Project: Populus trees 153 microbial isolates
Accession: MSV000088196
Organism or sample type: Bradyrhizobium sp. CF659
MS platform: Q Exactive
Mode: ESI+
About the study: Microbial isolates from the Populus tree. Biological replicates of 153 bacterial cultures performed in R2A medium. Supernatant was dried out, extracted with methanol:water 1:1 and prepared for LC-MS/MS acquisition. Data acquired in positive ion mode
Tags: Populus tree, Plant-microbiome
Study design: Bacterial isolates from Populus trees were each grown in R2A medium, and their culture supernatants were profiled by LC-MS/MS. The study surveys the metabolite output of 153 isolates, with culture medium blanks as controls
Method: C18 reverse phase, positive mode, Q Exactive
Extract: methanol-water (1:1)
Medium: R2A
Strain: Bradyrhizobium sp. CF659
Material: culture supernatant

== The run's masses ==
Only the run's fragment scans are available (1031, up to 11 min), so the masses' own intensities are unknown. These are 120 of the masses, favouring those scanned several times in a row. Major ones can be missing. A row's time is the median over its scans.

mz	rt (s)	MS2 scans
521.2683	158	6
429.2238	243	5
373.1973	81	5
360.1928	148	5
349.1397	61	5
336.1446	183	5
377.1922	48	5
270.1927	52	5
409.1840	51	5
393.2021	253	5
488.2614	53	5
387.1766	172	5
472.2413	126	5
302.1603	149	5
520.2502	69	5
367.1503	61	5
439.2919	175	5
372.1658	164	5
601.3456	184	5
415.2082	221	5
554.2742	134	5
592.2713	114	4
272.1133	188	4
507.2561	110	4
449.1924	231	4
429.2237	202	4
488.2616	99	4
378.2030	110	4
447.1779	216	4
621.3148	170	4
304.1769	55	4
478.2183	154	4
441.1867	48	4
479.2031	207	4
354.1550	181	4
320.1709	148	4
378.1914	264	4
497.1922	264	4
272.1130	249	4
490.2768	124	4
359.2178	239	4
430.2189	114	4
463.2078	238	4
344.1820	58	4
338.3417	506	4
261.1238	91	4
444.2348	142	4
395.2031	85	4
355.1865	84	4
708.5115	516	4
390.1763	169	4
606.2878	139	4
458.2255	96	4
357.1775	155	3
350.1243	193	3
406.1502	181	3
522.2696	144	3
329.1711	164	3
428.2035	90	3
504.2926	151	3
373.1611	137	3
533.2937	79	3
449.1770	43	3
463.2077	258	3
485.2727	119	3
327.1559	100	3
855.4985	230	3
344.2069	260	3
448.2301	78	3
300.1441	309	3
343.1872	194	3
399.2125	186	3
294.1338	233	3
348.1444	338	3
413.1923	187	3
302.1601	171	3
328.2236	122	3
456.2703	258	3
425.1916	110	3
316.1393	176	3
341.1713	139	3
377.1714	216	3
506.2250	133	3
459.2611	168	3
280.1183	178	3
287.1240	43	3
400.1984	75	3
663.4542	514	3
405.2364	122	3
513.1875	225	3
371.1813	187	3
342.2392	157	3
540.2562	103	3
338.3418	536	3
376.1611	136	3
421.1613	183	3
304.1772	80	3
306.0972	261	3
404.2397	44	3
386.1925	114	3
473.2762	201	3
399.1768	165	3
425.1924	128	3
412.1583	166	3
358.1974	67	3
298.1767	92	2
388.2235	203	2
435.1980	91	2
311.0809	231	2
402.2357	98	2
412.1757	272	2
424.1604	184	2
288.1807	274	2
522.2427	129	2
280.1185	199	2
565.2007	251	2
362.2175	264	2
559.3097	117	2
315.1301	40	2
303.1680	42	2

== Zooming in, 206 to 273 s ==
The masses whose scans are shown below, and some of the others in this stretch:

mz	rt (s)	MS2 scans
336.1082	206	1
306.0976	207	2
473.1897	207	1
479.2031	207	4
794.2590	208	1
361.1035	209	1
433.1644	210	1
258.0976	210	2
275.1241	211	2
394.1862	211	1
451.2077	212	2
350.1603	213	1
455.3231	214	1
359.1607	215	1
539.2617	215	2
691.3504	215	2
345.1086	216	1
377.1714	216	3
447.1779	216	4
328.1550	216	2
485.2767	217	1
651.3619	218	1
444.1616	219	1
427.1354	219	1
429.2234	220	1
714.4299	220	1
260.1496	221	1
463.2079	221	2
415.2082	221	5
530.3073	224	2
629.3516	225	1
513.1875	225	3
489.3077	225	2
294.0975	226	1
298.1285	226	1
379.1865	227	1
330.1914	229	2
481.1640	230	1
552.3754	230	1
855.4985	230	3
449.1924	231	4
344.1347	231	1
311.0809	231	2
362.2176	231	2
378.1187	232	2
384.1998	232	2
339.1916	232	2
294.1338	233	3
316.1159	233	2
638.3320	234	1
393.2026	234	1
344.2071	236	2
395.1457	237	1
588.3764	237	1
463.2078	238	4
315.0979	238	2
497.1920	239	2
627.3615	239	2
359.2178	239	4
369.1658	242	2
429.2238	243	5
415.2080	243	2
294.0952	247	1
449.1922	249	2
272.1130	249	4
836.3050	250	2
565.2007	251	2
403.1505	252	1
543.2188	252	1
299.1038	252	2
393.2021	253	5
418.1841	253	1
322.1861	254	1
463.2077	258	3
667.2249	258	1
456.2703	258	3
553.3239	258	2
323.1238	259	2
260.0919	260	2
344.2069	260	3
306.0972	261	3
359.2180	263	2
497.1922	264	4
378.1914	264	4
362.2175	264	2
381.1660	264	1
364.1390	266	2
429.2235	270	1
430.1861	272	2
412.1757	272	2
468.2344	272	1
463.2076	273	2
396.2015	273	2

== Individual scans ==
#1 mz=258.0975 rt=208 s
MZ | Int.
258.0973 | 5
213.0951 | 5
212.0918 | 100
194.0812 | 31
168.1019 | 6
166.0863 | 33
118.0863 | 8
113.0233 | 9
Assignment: Ion formula C11H16NO6+; adduct and structure open. Confidence 1.00. Class: Carboxylic acids and derivatives.
Peak formulas, by exact mass:
258.0973 = C11H16NO6+ (precursor)
212.0918 = C10H14NO4+ (loss of CH2O2)
194.0812 = C10H12NO3+ (loss of CH2O2 + H2O)
168.1019 = C9H14NO2+ (loss of C2H2O4)
166.0863 = C9H12NO2+ (loss of C2H4O4)
118.0863 = C5H12NO2+ (loss of C6H4O4)
113.0233 = C5H5O3+ (loss of C6H11NO3)

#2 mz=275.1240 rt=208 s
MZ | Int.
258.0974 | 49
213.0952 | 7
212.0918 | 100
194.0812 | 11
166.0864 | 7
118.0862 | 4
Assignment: Likely formula C11H15NO6 ([M+NH4]+, ion C11H19N2O6+). Confidence 0.95. Class: Carboxylic acids and derivatives.
Peak formulas, by exact mass:
258.0974 = C11H16NO6+ (loss of NH3)
212.0918 = C10H14NO4+ (loss of CH5NO2)
194.0812 = C10H12NO3+
166.0864 = C9H12NO2+ (loss of C2H7NO4)
118.0862 = C5H12NO2+ (loss of C6H7NO4)
Candidates for C11H15NO6 [M+NH4]+, with the chance of each:
12% CC(C)C(NC(=O)C(O)=CC=CC(=O)O)C(=O)O (in silico)
88% not listed

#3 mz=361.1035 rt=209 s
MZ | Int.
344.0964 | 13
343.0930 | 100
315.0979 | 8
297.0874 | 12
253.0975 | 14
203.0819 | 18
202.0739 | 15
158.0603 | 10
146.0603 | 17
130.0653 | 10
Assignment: Likely formula C17H16N2O7 ([M+H]+, ion C17H17N2O7+). Confidence 0.71.
Peak formulas, by exact mass:
343.0930 = C17H15N2O6+ (loss of H2O)
315.0979 = C16H15N2O5+ (loss of CH2O2)
297.0874 = C16H13N2O4+ (loss of CH2O2 + H2O)
253.0975 = C15H13N2O2+ (loss of C2H4O5)
203.0819 = C11H11N2O2+ (loss of C6H6O5)
202.0739 = C11H10N2O2+•
158.0603 = C10H8NO+
146.0603 = C9H8NO+
130.0653 = C9H8N+

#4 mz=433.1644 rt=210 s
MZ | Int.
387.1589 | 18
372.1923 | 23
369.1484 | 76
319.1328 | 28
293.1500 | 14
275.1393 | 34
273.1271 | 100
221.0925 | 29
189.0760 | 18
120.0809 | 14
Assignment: Neutral losses: CH2O2 to 387.1589, CH2O2 + H2O to 369.1484. Tentative formulas, best first: C18H29N2O8S+ 0.86. If right, neutral C18H28N2O8S, [M+H]+. Under C18H29N2O8S+: fragments: 387.1589 C17H27N2O6S+, 369.1484 C17H25N2O5S+, 319.1328 C13H23N2O5S+, 293.1500 C15H21N2O4+, 275.1393 C15H19N2O3+, 273.1271 C12H21N2O3S+, 221.0925 C11H13N2O3+, 189.0760 C8H13O5+. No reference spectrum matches.

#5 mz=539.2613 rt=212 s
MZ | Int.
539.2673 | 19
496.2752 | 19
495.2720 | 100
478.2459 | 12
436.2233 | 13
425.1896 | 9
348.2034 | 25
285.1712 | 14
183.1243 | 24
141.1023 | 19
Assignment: Likely formula C27H34N6O6 ([M+H]+, ion C27H35N6O6+). Confidence 0.94. Class: Carboxylic acids and derivatives.
Peak formulas, by exact mass:
539.2673 = C27H35N6O6+ (precursor)
495.2720 = C26H35N6O4+ (loss of CO2)
478.2459 = C26H32N5O4+ (loss of CH3NO2)
436.2233 = C25H30N3O4+ (loss of C2H5N3O2)
348.2034 = C17H26N5O3+ (loss of C10H9NO3)
285.1712 = C16H21N4O+
183.1243 = C8H15N4O+
141.1023 = C7H13N2O+

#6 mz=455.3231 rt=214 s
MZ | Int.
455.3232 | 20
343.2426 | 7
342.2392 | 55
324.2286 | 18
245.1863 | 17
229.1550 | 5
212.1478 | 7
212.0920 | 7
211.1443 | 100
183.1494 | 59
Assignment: Likely formula C23H42N4O5 ([M+H]+, ion C23H43N4O5+). Confidence 1.00.
Peak formulas, by exact mass:
455.3232 = C23H43N4O5+ (precursor)
342.2392 = C17H32N3O4+ (loss of C6H11NO)
324.2286 = C17H30N3O3+ (loss of C6H13NO2)
245.1863 = C12H25N2O3+
229.1550 = C11H21N2O3+
212.0920 = C10H14NO4+
211.1443 = C11H19N2O2+
183.1494 = C10H19N2O+

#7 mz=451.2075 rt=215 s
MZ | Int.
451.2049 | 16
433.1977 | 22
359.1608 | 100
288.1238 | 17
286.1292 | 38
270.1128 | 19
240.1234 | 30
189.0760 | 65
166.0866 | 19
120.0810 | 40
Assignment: Likely formula C22H30N2O8 ([M+H]+, ion C22H31N2O8+). Confidence 0.95. Class: Carboxylic acids and derivatives.
Peak formulas, by exact mass:
451.2049 = C22H31N2O8+ (precursor)
433.1977 = C22H29N2O7+ (loss of H2O)
359.1608 = C19H23N2O5+ (loss of C3H8O3)
288.1238 = C16H18NO4+ (loss of C6H13NO4)
286.1292 = C13H20NO6+ (loss of C9H11NO2)
270.1128 = C16H16NO3+ (loss of C6H15NO5)
240.1234 = C12H18NO4+
189.0760 = C8H13O5+
166.0866 = C9H12NO2+

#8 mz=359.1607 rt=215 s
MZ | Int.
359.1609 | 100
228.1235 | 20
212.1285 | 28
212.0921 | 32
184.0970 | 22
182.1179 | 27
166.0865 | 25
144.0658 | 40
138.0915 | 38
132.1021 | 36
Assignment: Ion formula C19H23N2O5+; adduct and structure open. Confidence 0.91.
Peak formulas, by exact mass:
359.1609 = C19H23N2O5+ (precursor)
228.1235 = C11H18NO4+ (loss of C8H5NO)
212.1285 = C11H18NO3+ (loss of C8H5NO2)
212.0921 = C10H14NO4+ (loss of C9H9NO)
184.0970 = C9H14NO3+ (loss of C10H9NO2)
182.1179 = C10H16NO2+ (loss of C9H7NO3)
166.0865 = C9H12NO2+ (loss of C10H11NO3)
144.0658 = C6H10NO3+
138.0915 = C8H12NO+
132.1021 = C6H14NO2+

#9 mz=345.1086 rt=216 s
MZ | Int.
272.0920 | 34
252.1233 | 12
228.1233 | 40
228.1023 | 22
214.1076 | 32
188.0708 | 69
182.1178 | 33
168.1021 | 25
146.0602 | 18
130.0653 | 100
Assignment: Likely formula C17H16N2O6 ([M+H]+, ion C17H17N2O6+). Confidence 0.94.
Peak formulas, by exact mass:
272.0920 = C15H14NO4+ (loss of C2H3NO2)
228.1023 = C14H14NO2+ (loss of C3H3NO4)
188.0708 = C11H10NO2+ (loss of C6H7NO4)
146.0602 = C9H8NO+ (loss of C8H9NO5)
130.0653 = C9H8N+

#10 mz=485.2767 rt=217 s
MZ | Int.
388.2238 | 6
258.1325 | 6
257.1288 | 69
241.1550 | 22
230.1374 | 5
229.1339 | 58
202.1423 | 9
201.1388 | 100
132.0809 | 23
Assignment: Likely formula C26H36N4O5 ([M+H]+, ion C26H37N4O5+). Confidence 0.95. Class: Carboxylic acids and derivatives.
Peak formulas, by exact mass:
388.2238 = C21H30N3O4+ (loss of C5H7NO)
257.1288 = C15H17N2O2+
241.1550 = C12H21N2O3+
229.1339 = C14H17N2O+
201.1388 = C13H17N2+
132.0809 = C9H10N+

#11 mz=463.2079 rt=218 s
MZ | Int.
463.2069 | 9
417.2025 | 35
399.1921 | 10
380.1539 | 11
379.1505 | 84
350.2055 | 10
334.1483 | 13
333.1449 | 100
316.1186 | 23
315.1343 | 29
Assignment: Likely formula C23H30N2O8 ([M+H]+, ion C23H31N2O8+). Confidence 0.85. Class: Carboxylic acids and derivatives.
Peak formulas, by exact mass:
463.2069 = C23H31N2O8+ (precursor)
417.2025 = C22H29N2O6+ (loss of CH2O2)
399.1921 = C22H27N2O5+ (loss of CH2O2 + H2O)
379.1505 = C18H23N2O7+ (loss of C5H8O)
333.1449 = C17H21N2O5+ (loss of C6H10O3)
316.1186 = C17H18NO5+ (loss of C6H13NO3)
315.1343 = C17H19N2O4+ (loss of C6H12O4)

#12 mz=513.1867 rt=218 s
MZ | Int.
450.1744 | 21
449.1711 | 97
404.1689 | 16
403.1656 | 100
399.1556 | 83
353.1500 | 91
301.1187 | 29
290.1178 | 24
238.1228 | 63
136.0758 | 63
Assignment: Likely formula C26H28N2O9 ([M+H]+, ion C26H29N2O9+). Confidence 0.92. Class: Carboxylic acids and derivatives.
Peak formulas, by exact mass:
449.1711 = C25H25N2O6+ (loss of CH2O2 + H2O)
403.1656 = C24H23N2O4+ (loss of C2H6O5)
399.1556 = C21H23N2O6+ (loss of C5H6O3)
353.1500 = C20H21N2O4+ (loss of C6H8O5)
301.1187 = C16H17N2O4+
290.1178 = C19H16NO2+
238.1228 = C16H16NO+
136.0758 = C8H10NO+

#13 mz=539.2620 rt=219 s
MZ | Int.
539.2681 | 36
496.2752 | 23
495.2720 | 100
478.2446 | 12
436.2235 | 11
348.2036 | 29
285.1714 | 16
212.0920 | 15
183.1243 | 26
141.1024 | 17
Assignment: Likely formula C27H34N6O6 ([M+H]+, ion C27H35N6O6+). Confidence 0.93. Class: Carboxylic acids and derivatives.
Peak formulas, by exact mass:
539.2681 = C27H35N6O6+ (precursor)
495.2720 = C26H35N6O4+ (loss of CO2)
478.2446 = C26H32N5O4+ (loss of CH3NO2)
436.2235 = C25H30N3O4+ (loss of C2H5N3O2)
348.2036 = C17H26N5O3+ (loss of C10H9NO3)
285.1714 = C16H21N4O+
212.0920 = C10H14NO4+
183.1243 = C8H15N4O+
141.1024 = C7H13N2O+

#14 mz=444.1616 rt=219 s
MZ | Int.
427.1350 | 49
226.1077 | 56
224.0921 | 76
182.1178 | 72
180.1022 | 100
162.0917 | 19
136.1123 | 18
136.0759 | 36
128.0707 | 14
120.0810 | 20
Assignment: Best ion formula, uncertain: C18H26N3O10+. Confidence 0.56.
Peak formulas, by exact mass:
427.1350 = C18H23N2O10+ (loss of NH3)
226.1077 = C11H16NO4+
224.0921 = C11H14NO4+
182.1178 = C10H16NO2+
180.1022 = C10H14NO2+
162.0917 = C10H12NO+
136.1123 = C9H14N+
136.0759 = C8H10NO+
128.0707 = C6H10NO2+

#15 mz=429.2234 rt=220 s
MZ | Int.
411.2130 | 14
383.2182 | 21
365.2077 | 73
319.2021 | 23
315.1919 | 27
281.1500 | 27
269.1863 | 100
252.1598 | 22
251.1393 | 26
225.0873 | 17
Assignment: Likely formula C20H32N2O8 ([M+H]+, ion C20H33N2O8+). Confidence 0.98. Class: Carboxylic acids and derivatives.
Peak formulas, by exact mass:
411.2130 = C20H31N2O7+ (loss of H2O)
383.2182 = C19H31N2O6+ (loss of CH2O2)
365.2077 = C19H29N2O5+ (loss of CH2O2 + H2O)
319.2021 = C18H27N2O3+ (loss of C2H6O5)
315.1919 = C15H27N2O5+ (loss of C5H6O3)
281.1500 = C14H21N2O4+ (loss of C6H12O4)
269.1863 = C14H25N2O3+ (loss of C6H8O5)
252.1598 = C14H22NO3+ (loss of C6H11NO5)
251.1393 = C13H19N2O3+ (loss of C7H14O5)
225.0873 = C10H13N2O4+

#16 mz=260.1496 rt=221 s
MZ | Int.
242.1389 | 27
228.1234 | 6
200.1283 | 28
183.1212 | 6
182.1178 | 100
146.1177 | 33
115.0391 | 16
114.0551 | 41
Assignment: Likely formula C12H21NO5 ([M+H]+, ion C12H22NO5+). Confidence 1.00. Class: Carboxylic acids and derivatives.
Peak formulas, by exact mass:
242.1389 = C12H20NO4+ (loss of H2O)
228.1234 = C11H18NO4+ (loss of CH4O)
200.1283 = C10H18NO3+ (loss of C2H4O2)
182.1178 = C10H16NO2+ (loss of C2H6O3)
146.1177 = C7H16NO2+ (loss of C5H6O3)
115.0391 = C5H7O3+ (loss of C7H15NO2)
114.0551 = C5H8NO2+ (loss of C7H14O3)
Candidates for C12H21NO5 [M+H]+, with the chance of each:
29% CCC(C)C(NC(=O)CCCC(=O)O)C(=O)OC
11% COC(=O)C(CC(C)C)NC(=O)CCCC(=O)O
60% not listed

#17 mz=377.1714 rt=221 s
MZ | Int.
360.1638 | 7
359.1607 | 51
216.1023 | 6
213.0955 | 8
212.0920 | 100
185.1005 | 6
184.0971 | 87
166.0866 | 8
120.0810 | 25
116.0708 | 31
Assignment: Likely formula C19H24N2O6 ([M+H]+, ion C19H25N2O6+). Confidence 0.96. Class: Carboxylic acids and derivatives.
Peak formulas, by exact mass:
359.1607 = C19H23N2O5+ (loss of H2O)
216.1023 = C13H14NO2+ (loss of C6H11NO4)
212.0920 = C10H14NO4+ (loss of C9H11NO2)
184.0971 = C9H14NO3+ (loss of C10H11NO3)
166.0866 = C9H12NO2+
116.0708 = C5H10NO2+

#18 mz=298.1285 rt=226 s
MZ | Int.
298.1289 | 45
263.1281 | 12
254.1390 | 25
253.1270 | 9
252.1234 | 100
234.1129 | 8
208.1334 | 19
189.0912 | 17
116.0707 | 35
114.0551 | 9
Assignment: Ion formula C14H20NO6+; adduct and structure open. Confidence 1.00. Class: Carboxylic acids and derivatives.
Peak formulas, by exact mass:
298.1289 = C14H20NO6+ (precursor)
254.1390 = C13H20NO4+ (loss of CO2)
252.1234 = C13H18NO4+ (loss of CH2O2)
234.1129 = C13H16NO3+ (loss of CH2O2 + H2O)
208.1334 = C12H18NO2+ (loss of C2H2O4)
189.0912 = C12H13O2+ (loss of C2H7NO4)
116.0707 = C5H10NO2+ (loss of C9H10O4)
114.0551 = C5H8NO2+ (loss of C9H12O4)

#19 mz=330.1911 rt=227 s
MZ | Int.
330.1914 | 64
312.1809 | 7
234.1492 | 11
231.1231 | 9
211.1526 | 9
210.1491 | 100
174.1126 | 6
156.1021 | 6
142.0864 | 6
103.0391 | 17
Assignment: Ion formula C16H28NO6+; adduct and structure open. Confidence 0.99. Class: Carboxylic acids and derivatives.
Peak formulas, by exact mass:
330.1914 = C16H28NO6+ (precursor)
312.1809 = C16H26NO5+ (loss of H2O)
234.1492 = C14H20NO2+
231.1231 = C11H19O5+ (loss of C5H9NO)
210.1491 = C12H20NO2+ (loss of C4H8O4)
174.1126 = C8H16NO3+ (loss of C8H12O3)
156.1021 = C8H14NO2+ (loss of C8H14O4)
142.0864 = C7H12NO2+ (loss of C9H16O4)
103.0391 = C4H7O3+

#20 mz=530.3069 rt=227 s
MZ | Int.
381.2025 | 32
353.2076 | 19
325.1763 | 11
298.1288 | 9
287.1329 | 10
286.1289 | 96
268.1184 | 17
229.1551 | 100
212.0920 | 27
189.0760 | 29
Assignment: Best ion formula, uncertain: C25H44N3O9+. Confidence 0.52.
Peak formulas, by exact mass:
381.2025 = C19H29N2O6+ (loss of C6H15NO3)
353.2076 = C18H29N2O5+ (loss of C7H15NO4)
325.1763 = C16H25N2O5+
298.1288 = C14H20NO6+
286.1289 = C13H20NO6+
268.1184 = C13H18NO5+
229.1551 = C11H21N2O3+
212.0920 = C10H14NO4+
189.0760 = C8H13O5+

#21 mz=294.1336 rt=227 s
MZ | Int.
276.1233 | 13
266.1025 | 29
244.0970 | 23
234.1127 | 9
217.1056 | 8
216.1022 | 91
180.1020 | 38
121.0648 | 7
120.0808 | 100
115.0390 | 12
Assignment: Ion formula C15H20NO5+; adduct and structure open. Confidence 1.00. Class: Carboxylic acids and derivatives.
Peak formulas, by exact mass:
276.1233 = C15H18NO4+ (loss of H2O)
266.1025 = C13H16NO5+ (loss of C2H4)
244.0970 = C14H14NO3+
234.1127 = C13H16NO3+ (loss of C2H4O2)
216.1022 = C13H14NO2+ (loss of C2H6O3)
180.1020 = C10H14NO2+ (loss of C5H6O3)
121.0648 = C8H9O+ (loss of C7H11NO4)
115.0390 = C5H7O3+ (loss of C10H13NO2)

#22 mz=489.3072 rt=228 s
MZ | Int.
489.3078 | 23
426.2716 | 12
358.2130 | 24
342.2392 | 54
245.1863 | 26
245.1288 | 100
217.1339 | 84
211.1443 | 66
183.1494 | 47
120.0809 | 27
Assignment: Likely formula C26H40N4O5 ([M+H]+, ion C26H41N4O5+). Confidence 0.98. Class: Polypeptides.
Peak formulas, by exact mass:
489.3078 = C26H41N4O5+ (precursor)
358.2130 = C20H28N3O3+ (loss of C6H13NO2)
342.2392 = C17H32N3O4+ (loss of C9H9NO)
245.1863 = C12H25N2O3+
245.1288 = C14H17N2O2+
217.1339 = C13H17N2O+
211.1443 = C11H19N2O2+
183.1494 = C10H19N2O+

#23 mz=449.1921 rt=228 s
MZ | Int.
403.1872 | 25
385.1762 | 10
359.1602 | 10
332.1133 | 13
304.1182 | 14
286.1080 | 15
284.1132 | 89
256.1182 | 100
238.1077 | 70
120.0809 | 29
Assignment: Likely formula C22H28N2O8 ([M+H]+, ion C22H29N2O8+). Confidence 0.86. Class: Carboxylic acids and derivatives.
Peak formulas, by exact mass:
403.1872 = C21H27N2O6+ (loss of CH2O2)
385.1762 = C21H25N2O5+ (loss of CH2O2 + H2O)
359.1602 = C19H23N2O5+ (loss of C3H6O3)
332.1133 = C17H18NO6+ (loss of C5H11NO2)
304.1182 = C16H18NO5+ (loss of C6H11NO3)
286.1080 = C16H16NO4+ (loss of C6H13NO4)
284.1132 = C13H18NO6+ (loss of C9H11NO2)
256.1182 = C12H18NO5+ (loss of C10H11NO3)
238.1077 = C12H16NO4+

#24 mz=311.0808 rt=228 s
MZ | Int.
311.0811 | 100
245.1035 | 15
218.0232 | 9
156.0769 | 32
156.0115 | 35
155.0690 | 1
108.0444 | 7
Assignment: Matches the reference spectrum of Sulfadimethoxine. Formula C12H14N4O4S, ion [M+H]+, structure COc1cc(NS(=O)(=O)c2ccc(N)cc2)nc(OC)n1. Regioisomers cannot be ruled out by MS2. Belongs to Benzenoids / Benzene and substituted derivatives.
Peak formulas, by exact mass:
311.0811 = C12H15N4O4S+ (precursor)
245.1035 = C12H13N4O2+ (loss of H2O2S)
218.0232 = C6H8N3O4S+ (loss of C6H7N)
156.0769 = C6H10N3O2+ (loss of C6H5NO2S)
156.0115 = C6H6NO2S+ (loss of C6H9N3O2)
108.0444 = C6H6NO+

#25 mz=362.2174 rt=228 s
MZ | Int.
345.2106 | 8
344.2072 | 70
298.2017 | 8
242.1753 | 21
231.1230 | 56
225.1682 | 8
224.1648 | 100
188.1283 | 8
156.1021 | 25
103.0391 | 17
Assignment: Likely formula C17H31NO7 ([M+H]+, ion C17H32NO7+). Confidence 1.00. Class: Carboxylic acids and derivatives.
Peak formulas, by exact mass:
344.2072 = C17H30NO6+ (loss of H2O)
298.2017 = C16H28NO4+ (loss of CH2O2 + H2O)
242.1753 = C13H24NO3+ (loss of C4H8O4)
231.1230 = C11H19O5+ (loss of C6H13NO2)
224.1648 = C13H22NO2+ (loss of C4H10O5)
188.1283 = C9H18NO3+ (loss of C8H14O4)
156.1021 = C8H14NO2+
103.0391 = C4H7O3+

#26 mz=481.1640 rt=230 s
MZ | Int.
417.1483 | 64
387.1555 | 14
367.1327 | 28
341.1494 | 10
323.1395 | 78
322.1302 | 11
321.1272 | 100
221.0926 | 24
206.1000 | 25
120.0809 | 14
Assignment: Likely formula C22H28N2O8S ([M+H]+, ion C22H29N2O8S+). Confidence 0.94.
Peak formulas, by exact mass:
417.1483 = C21H25N2O5S+ (loss of CH2O2 + H2O)
387.1555 = C20H23N2O6+ (loss of C2H6O2S)
367.1327 = C17H23N2O5S+ (loss of C5H6O3)
341.1494 = C19H21N2O4+ (loss of C3H8O4S)
323.1395 = C19H19N2O3+
321.1272 = C16H21N2O3S+ (loss of C6H8O5)
221.0926 = C11H13N2O3+
206.1000 = C12H16NS+

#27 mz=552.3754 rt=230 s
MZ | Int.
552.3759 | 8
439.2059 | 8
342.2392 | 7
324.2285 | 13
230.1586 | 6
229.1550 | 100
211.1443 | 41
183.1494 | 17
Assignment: Likely formula C28H49N5O6 ([M+H]+, ion C28H50N5O6+). Confidence 0.97. Class: Carboxylic acids and derivatives.
Peak formulas, by exact mass:
552.3759 = C28H50N5O6+ (precursor)
342.2392 = C17H32N3O4+
324.2285 = C17H30N3O3+
229.1550 = C11H21N2O3+
211.1443 = C11H19N2O2+
183.1494 = C10H19N2O+
Candidates for C28H49N5O6 [M+H]+, with the chance of each:
33% CC(C)CC(N)C(=O)N1CCCC1C(=O)NC(CC(C)C)C(=O)N1CCCC1C(=O)NC(CC(C)C)C(=O)O
10% CCC(C)C(N)C(=O)N1CCCC1C(=O)NC(C(=O)N1CCCC1C(=O)NC(C(=O)O)C(C)CC)C(C)CC (in silico)
57% not listed

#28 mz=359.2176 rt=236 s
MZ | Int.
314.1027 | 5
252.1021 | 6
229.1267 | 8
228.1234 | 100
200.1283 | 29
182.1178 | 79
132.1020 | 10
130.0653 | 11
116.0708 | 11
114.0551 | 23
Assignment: Likely formula C17H30N2O6 ([M+H]+, ion C17H31N2O6+). Confidence 0.95. Class: Carboxylic acids and derivatives.
Peak formulas, by exact mass:
228.1234 = C11H18NO4+ (loss of C6H13NO2)
200.1283 = C10H18NO3+ (loss of C7H13NO3)
182.1178 = C10H16NO2+ (loss of C7H15NO4)
132.1020 = C6H14NO2+
130.0653 = C9H8N+
116.0708 = C5H10NO2+
114.0551 = C5H8NO2+

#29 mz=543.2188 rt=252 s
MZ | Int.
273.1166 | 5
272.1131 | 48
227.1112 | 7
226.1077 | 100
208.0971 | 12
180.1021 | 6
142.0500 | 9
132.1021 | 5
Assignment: Best ion formula, uncertain: C24H35N2O12+. This ion alone may not settle the call. Confidence 0.70.
Peak formulas, by exact mass:
272.1131 = C12H18NO6+
226.1077 = C11H16NO4+
208.0971 = C11H14NO3+
180.1021 = C10H14NO2+
142.0500 = C6H8NO3+
132.1021 = C6H14NO2+

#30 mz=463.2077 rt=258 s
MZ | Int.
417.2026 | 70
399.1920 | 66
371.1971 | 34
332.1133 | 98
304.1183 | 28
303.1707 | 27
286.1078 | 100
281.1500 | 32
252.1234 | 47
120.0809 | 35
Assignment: Likely formula C23H30N2O8 ([M+H]+, ion C23H31N2O8+). Confidence 0.97. Class: Carboxylic acids and derivatives.
Peak formulas, by exact mass:
417.2026 = C22H29N2O6+ (loss of CH2O2)
399.1920 = C22H27N2O5+ (loss of CH2O2 + H2O)
371.1971 = C21H27N2O4+ (loss of C2H4O4)
332.1133 = C17H18NO6+ (loss of C6H13NO2)
304.1183 = C16H18NO5+ (loss of C7H13NO3)
303.1707 = C17H23N2O3+ (loss of C6H8O5)
286.1078 = C16H16NO4+ (loss of C7H15NO4)
281.1500 = C14H21N2O4+ (loss of C9H10O4)
252.1234 = C13H18NO4+

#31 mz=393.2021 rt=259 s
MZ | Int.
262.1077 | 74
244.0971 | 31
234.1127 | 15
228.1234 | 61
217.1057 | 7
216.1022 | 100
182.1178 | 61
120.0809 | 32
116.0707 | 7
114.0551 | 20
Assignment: Likely formula C20H28N2O6 ([M+H]+, ion C20H29N2O6+). Confidence 0.99. Class: Carboxylic acids and derivatives.
Peak formulas, by exact mass:
262.1077 = C14H16NO4+ (loss of C6H13NO2)
244.0971 = C14H14NO3+ (loss of C6H15NO3)
234.1127 = C13H16NO3+ (loss of C7H13NO3)
228.1234 = C11H18NO4+ (loss of C9H11NO2)
216.1022 = C13H14NO2+ (loss of C7H15NO4)
182.1178 = C10H16NO2+
116.0707 = C5H10NO2+
114.0551 = C5H8NO2+

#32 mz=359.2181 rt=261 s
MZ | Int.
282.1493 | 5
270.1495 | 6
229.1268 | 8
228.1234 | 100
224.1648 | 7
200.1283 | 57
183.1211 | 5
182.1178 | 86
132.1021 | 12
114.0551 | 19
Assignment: Likely formula C17H30N2O6 ([M+H]+, ion C17H31N2O6+). Confidence 0.97. Class: Carboxylic acids and derivatives.
Peak formulas, by exact mass:
270.1495 = C17H20NO2+
228.1234 = C11H18NO4+ (loss of C6H13NO2)
224.1648 = C13H22NO2+ (loss of C4H9NO4)
200.1283 = C10H18NO3+ (loss of C7H13NO3)
182.1178 = C10H16NO2+ (loss of C7H15NO4)
132.1021 = C6H14NO2+
114.0551 = C5H8NO2+

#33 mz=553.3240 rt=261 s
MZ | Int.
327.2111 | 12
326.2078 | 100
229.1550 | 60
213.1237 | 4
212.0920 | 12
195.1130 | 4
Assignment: Likely formula C27H44N4O8 ([M+H]+, ion C27H45N4O8+). Confidence 0.97. Class: Polypeptides.
Peak formulas, by exact mass:
326.2078 = C16H28N3O4+
229.1550 = C11H21N2O3+
213.1237 = C10H17N2O3+
212.0920 = C10H14NO4+
195.1130 = C10H15N2O2+

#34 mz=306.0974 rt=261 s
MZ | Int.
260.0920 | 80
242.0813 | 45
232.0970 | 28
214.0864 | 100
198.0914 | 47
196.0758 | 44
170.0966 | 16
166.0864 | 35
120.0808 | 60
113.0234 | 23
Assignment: Ion formula C15H16NO6+; adduct and structure open. Confidence 1.00. Class: Carboxylic acids and derivatives.
Peak formulas, by exact mass:
260.0920 = C14H14NO4+ (loss of CH2O2)
242.0813 = C14H12NO3+ (loss of CH2O2 + H2O)
232.0970 = C13H14NO3+ (loss of C2H2O3)
214.0864 = C13H12NO2+ (loss of C2H4O4)
198.0914 = C13H12NO+ (loss of C2H4O5)
196.0758 = C13H10NO+ (loss of C2H6O5)
170.0966 = C12H12N+ (loss of C3H4O6)
166.0864 = C9H12NO2+ (loss of C6H4O4)
113.0234 = C5H5O3+ (loss of C10H11NO3)

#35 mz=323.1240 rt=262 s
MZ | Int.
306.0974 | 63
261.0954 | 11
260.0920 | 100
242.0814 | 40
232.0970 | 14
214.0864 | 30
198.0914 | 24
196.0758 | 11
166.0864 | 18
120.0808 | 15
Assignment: Ion formula C15H19N2O6+; adduct and structure open. Confidence 1.00. Class: Carboxylic acids and derivatives.
Peak formulas, by exact mass:
306.0974 = C15H16NO6+ (loss of NH3)
260.0920 = C14H14NO4+ (loss of CH5NO2)
242.0814 = C14H12NO3+
232.0970 = C13H14NO3+ (loss of C2H5NO3)
214.0864 = C13H12NO2+ (loss of C2H7NO4)
198.0914 = C13H12NO+ (loss of C2H7NO5)
196.0758 = C13H10NO+
166.0864 = C9H12NO2+ (loss of C6H7NO4)

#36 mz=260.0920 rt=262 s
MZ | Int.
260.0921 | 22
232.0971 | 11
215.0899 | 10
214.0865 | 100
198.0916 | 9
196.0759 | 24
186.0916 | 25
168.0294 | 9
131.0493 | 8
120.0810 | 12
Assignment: Ion formula C14H14NO4+; adduct and structure open. Confidence 1.00. Class: Carboxylic acids and derivatives.
Peak formulas, by exact mass:
260.0921 = C14H14NO4+ (precursor)
232.0971 = C13H14NO3+ (loss of CO)
214.0865 = C13H12NO2+ (loss of CH2O2)
198.0916 = C13H12NO+ (loss of CH2O3)
196.0759 = C13H10NO+ (loss of CH2O2 + H2O)
186.0916 = C12H12NO+ (loss of C2H2O3)
168.0294 = C7H6NO4+ (loss of C7H8)
131.0493 = C9H7O+ (loss of C5H7NO3)

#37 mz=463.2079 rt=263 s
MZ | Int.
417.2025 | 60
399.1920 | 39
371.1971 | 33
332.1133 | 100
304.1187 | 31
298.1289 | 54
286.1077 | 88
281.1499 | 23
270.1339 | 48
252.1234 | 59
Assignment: Likely formula C23H30N2O8 ([M+H]+, ion C23H31N2O8+). Confidence 0.95. Class: Carboxylic acids and derivatives.
Peak formulas, by exact mass:
417.2025 = C22H29N2O6+ (loss of CH2O2)
399.1920 = C22H27N2O5+ (loss of CH2O2 + H2O)
371.1971 = C21H27N2O4+ (loss of C2H4O4)
332.1133 = C17H18NO6+ (loss of C6H13NO2)
304.1187 = C16H18NO5+ (loss of C7H13NO3)
298.1289 = C14H20NO6+ (loss of C9H11NO2)
286.1077 = C16H16NO4+ (loss of C7H15NO4)
281.1499 = C14H21N2O4+ (loss of C9H10O4)
270.1339 = C13H20NO5+ (loss of C10H11NO3)
252.1234 = C13H18NO4+

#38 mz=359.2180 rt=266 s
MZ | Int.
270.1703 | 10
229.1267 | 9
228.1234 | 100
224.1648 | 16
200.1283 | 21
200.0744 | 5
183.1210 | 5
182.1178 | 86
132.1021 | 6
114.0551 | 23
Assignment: Likely formula C17H30N2O6 ([M+H]+, ion C17H31N2O6+). Confidence 0.96. Class: Carboxylic acids and derivatives.
Peak formulas, by exact mass:
270.1703 = C14H24NO4+ (loss of C3H7NO2)
228.1234 = C11H18NO4+ (loss of C6H13NO2)
224.1648 = C13H22NO2+ (loss of C4H9NO4)
200.1283 = C10H18NO3+ (loss of C7H13NO3)
182.1178 = C10H16NO2+ (loss of C7H15NO4)
132.1021 = C6H14NO2+
114.0551 = C5H8NO2+

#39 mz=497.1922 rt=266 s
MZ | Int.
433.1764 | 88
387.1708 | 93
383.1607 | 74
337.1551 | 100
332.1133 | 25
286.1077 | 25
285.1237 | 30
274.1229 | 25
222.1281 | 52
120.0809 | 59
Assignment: Likely formula C26H28N2O8 ([M+H]+, ion C26H29N2O8+). Confidence 0.95. Class: Carboxylic acids and derivatives.
Peak formulas, by exact mass:
433.1764 = C25H25N2O5+ (loss of CH2O2 + H2O)
387.1708 = C24H23N2O3+ (loss of C2H6O5)
383.1607 = C21H23N2O5+ (loss of C5H6O3)
337.1551 = C20H21N2O3+ (loss of C6H8O5)
332.1133 = C17H18NO6+ (loss of C9H11NO2)
286.1077 = C16H16NO4+
285.1237 = C16H17N2O3+
274.1229 = C19H16NO+
222.1281 = C16H16N+

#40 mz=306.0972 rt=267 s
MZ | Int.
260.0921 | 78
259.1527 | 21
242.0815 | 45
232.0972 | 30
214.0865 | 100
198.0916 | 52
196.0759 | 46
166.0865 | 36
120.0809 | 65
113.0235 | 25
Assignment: Likely formula C15H15NO6 ([M+H]+, ion C15H16NO6+). Confidence 0.92. Class: Carboxylic acids and derivatives.
Peak formulas, by exact mass:
260.0921 = C14H14NO4+ (loss of CH2O2)
242.0815 = C14H12NO3+ (loss of CH2O2 + H2O)
232.0972 = C13H14NO3+ (loss of C2H2O3)
214.0865 = C13H12NO2+ (loss of C2H4O4)
198.0916 = C13H12NO+ (loss of C2H4O5)
196.0759 = C13H10NO+ (loss of C2H6O5)
166.0865 = C9H12NO2+ (loss of C6H4O4)
113.0235 = C5H5O3+ (loss of C10H11NO3)

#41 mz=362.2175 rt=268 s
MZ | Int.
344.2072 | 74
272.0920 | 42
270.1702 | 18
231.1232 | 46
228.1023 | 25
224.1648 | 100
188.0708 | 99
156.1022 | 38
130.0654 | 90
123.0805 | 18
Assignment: Likely formula C17H31NO7 ([M+H]+, ion C17H32NO7+). Confidence 0.98. Class: Carboxylic acids and derivatives.
Peak formulas, by exact mass:
344.2072 = C17H30NO6+ (loss of H2O)
270.1702 = C14H24NO4+ (loss of C3H8O3)
231.1232 = C11H19O5+ (loss of C6H13NO2)
224.1648 = C13H22NO2+ (loss of C4H10O5)
188.0708 = C11H10NO2+
156.1022 = C8H14NO2+
130.0654 = C9H8N+
123.0805 = C8H11O+

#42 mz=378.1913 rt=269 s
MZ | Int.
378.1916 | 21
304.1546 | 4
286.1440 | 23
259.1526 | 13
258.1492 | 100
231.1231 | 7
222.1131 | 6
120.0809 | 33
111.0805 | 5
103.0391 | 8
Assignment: Ion formula C20H28NO6+; adduct and structure open. Confidence 0.99. Class: Carboxylic acids and derivatives.
Peak formulas, by exact mass:
378.1916 = C20H28NO6+ (precursor)
304.1546 = C17H22NO4+ (loss of C3H6O2)
286.1440 = C17H20NO3+ (loss of C3H8O3)
258.1492 = C16H20NO2+ (loss of C4H8O4)
231.1231 = C11H19O5+ (loss of C9H9NO)
222.1131 = C12H16NO3+ (loss of C8H12O3)
111.0805 = C7H11O+
103.0391 = C4H7O3+

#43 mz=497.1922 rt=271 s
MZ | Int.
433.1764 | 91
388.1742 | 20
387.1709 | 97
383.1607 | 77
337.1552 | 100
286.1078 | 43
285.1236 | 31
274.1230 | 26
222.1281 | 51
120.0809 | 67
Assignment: Likely formula C26H28N2O8 ([M+H]+, ion C26H29N2O8+). Confidence 0.94. Class: Carboxylic acids and derivatives.
Peak formulas, by exact mass:
433.1764 = C25H25N2O5+ (loss of CH2O2 + H2O)
387.1709 = C24H23N2O3+ (loss of C2H6O5)
383.1607 = C21H23N2O5+ (loss of C5H6O3)
337.1552 = C20H21N2O3+ (loss of C6H8O5)
286.1078 = C16H16NO4+
285.1236 = C16H17N2O3+
274.1230 = C19H16NO+
222.1281 = C16H16N+

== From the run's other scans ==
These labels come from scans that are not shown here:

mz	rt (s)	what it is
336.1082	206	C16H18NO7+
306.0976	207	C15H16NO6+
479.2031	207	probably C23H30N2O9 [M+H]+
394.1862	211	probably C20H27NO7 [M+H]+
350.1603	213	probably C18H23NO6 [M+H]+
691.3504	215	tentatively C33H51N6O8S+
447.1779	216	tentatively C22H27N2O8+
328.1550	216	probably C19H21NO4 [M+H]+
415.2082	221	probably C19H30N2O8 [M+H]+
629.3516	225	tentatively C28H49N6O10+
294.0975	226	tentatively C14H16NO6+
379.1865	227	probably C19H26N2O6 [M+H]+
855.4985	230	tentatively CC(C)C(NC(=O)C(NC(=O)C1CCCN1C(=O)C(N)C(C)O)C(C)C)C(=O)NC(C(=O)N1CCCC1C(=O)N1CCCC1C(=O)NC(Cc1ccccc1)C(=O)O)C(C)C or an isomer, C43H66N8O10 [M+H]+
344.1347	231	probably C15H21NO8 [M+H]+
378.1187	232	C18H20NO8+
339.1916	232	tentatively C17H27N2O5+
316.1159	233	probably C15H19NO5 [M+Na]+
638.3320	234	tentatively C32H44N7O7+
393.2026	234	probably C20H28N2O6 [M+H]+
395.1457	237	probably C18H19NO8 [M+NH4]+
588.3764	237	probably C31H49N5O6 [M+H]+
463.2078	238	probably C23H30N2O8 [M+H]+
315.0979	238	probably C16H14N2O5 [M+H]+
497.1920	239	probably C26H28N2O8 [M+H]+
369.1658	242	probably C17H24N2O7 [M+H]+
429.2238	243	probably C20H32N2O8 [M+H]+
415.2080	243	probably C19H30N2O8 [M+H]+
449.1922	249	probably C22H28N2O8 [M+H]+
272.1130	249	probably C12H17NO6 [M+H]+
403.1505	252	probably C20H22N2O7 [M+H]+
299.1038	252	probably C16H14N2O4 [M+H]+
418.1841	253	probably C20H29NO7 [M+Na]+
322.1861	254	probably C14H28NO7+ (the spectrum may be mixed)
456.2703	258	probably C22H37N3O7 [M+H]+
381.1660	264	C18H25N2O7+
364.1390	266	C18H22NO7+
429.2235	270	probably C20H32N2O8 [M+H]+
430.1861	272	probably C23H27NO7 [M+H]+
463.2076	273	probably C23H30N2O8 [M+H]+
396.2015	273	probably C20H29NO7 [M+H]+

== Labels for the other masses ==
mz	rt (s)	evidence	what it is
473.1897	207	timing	probably [M+Na]+ of the molecule that gives 451.2077 (C22H30N2O8)
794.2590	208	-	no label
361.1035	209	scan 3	probably C17H16N2O7 [M+H]+
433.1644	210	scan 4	no label
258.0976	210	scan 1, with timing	probably [M+H]+ of the molecule that gives 275.1241 (C11H15NO6)
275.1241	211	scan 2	probably C11H15NO6 [M+NH4]+
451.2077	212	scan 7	probably C22H30N2O8 [M+H]+
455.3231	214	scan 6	probably C23H42N4O5 [M+H]+
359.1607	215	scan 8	C19H23N2O5+
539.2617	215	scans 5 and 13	probably C27H34N6O6 [M+H]+
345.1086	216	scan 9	probably C17H16N2O6 [M+H]+
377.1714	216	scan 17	probably C19H24N2O6 [M+H]+
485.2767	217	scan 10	probably C26H36N4O5 [M+H]+
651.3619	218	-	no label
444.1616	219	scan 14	tentatively C18H26N3O10+
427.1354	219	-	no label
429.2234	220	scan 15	probably C20H32N2O8 [M+H]+
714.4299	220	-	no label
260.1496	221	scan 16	probably C12H21NO5 [M+H]+
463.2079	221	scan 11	probably C23H30N2O8 [M+H]+
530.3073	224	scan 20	tentatively C25H44N3O9+
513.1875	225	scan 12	probably C26H28N2O9 [M+H]+
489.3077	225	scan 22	probably C26H40N4O5 [M+H]+
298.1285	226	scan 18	C14H20NO6+
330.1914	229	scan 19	C16H28NO6+
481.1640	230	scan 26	probably C22H28N2O8S [M+H]+
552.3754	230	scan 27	probably C28H49N5O6 [M+H]+
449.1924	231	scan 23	probably C22H28N2O8 [M+H]+
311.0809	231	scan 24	putatively Sulfadimethoxine, C12H14N4O4S [M+H]+, often an added standard
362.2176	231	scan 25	probably C17H31NO7 [M+H]+
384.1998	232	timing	probably [M+Na]+ of the molecule that gives 362.2176 (C17H31NO7)
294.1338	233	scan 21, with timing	probably [M+H]+ of the molecule that gives 316.1159 (C15H19NO5)
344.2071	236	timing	probably [M+H-H2O]+ of the molecule that gives 362.2176 (C17H31NO7)
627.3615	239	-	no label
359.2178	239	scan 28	probably C17H30N2O6 [M+H]+
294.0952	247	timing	probably [M+Na]+ of the molecule that gives 272.1130 (C12H17NO6)
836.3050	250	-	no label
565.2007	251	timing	probably [2M+Na]+ of the molecule that gives 272.1130 (C12H17NO6)
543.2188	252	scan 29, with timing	probably [2M+H]+ of the molecule that gives 272.1130 (C12H17NO6)
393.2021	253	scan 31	probably C20H28N2O6 [M+H]+
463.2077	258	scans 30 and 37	probably C23H30N2O8 [M+H]+
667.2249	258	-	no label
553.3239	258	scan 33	probably C27H44N4O8 [M+H]+
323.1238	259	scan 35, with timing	probably [M+NH4]+ of the molecule that gives 306.0972 (C15H15NO6)
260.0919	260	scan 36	C14H14NO4+
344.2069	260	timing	probably [M+H-H2O]+ of the molecule that gives 362.2175 (C17H31NO7)
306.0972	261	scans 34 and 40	probably C15H15NO6 [M+H]+
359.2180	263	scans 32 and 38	probably C17H30N2O6 [M+H]+
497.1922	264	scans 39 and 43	probably C26H28N2O8 [M+H]+
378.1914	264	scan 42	C20H28NO6+
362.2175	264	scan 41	probably C17H31NO7 [M+H]+
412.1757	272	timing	probably [M+H-H2O]+ of the molecule that gives 430.1861 (C23H27NO7)
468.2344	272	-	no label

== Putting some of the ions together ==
- At 211 s, 2 masses probably come from one molecule, C11H15NO6: 275.1241 [M+NH4]+ and 258.0976 [M+H]+.
- At 212 s, 2 masses probably come from one molecule, C22H30N2O8: 451.2077 [M+H]+ and 473.1897 [M+Na]+.
- At 231 s, 3 masses probably come from one molecule, C17H31NO7: 362.2176 [M+H]+, 384.1998 [M+Na]+ and 344.2071 [M+H-H2O]+.
- At 233 s, 2 masses probably come from one molecule, C15H19NO5: 316.1159 [M+Na]+ and 294.1338 [M+H]+.
- At 249 s, 4 masses probably come from one molecule, C12H17NO6: 272.1130 [M+H]+, 294.0952 [M+Na]+, 543.2188 [2M+H]+ and 565.2007 [2M+Na]+.
- At 261 s, 2 masses probably come from one molecule, C15H15NO6: 306.0972 [M+H]+ and 323.1238 [M+NH4]+.
- At 264 s, 2 masses probably come from one molecule, C17H31NO7: 362.2175 [M+H]+ and 344.2069 [M+H-H2O]+.
- At 272 s, 2 masses probably come from one molecule, C23H27NO7: 430.1861 [M+H]+ and 412.1757 [M+H-H2O]+.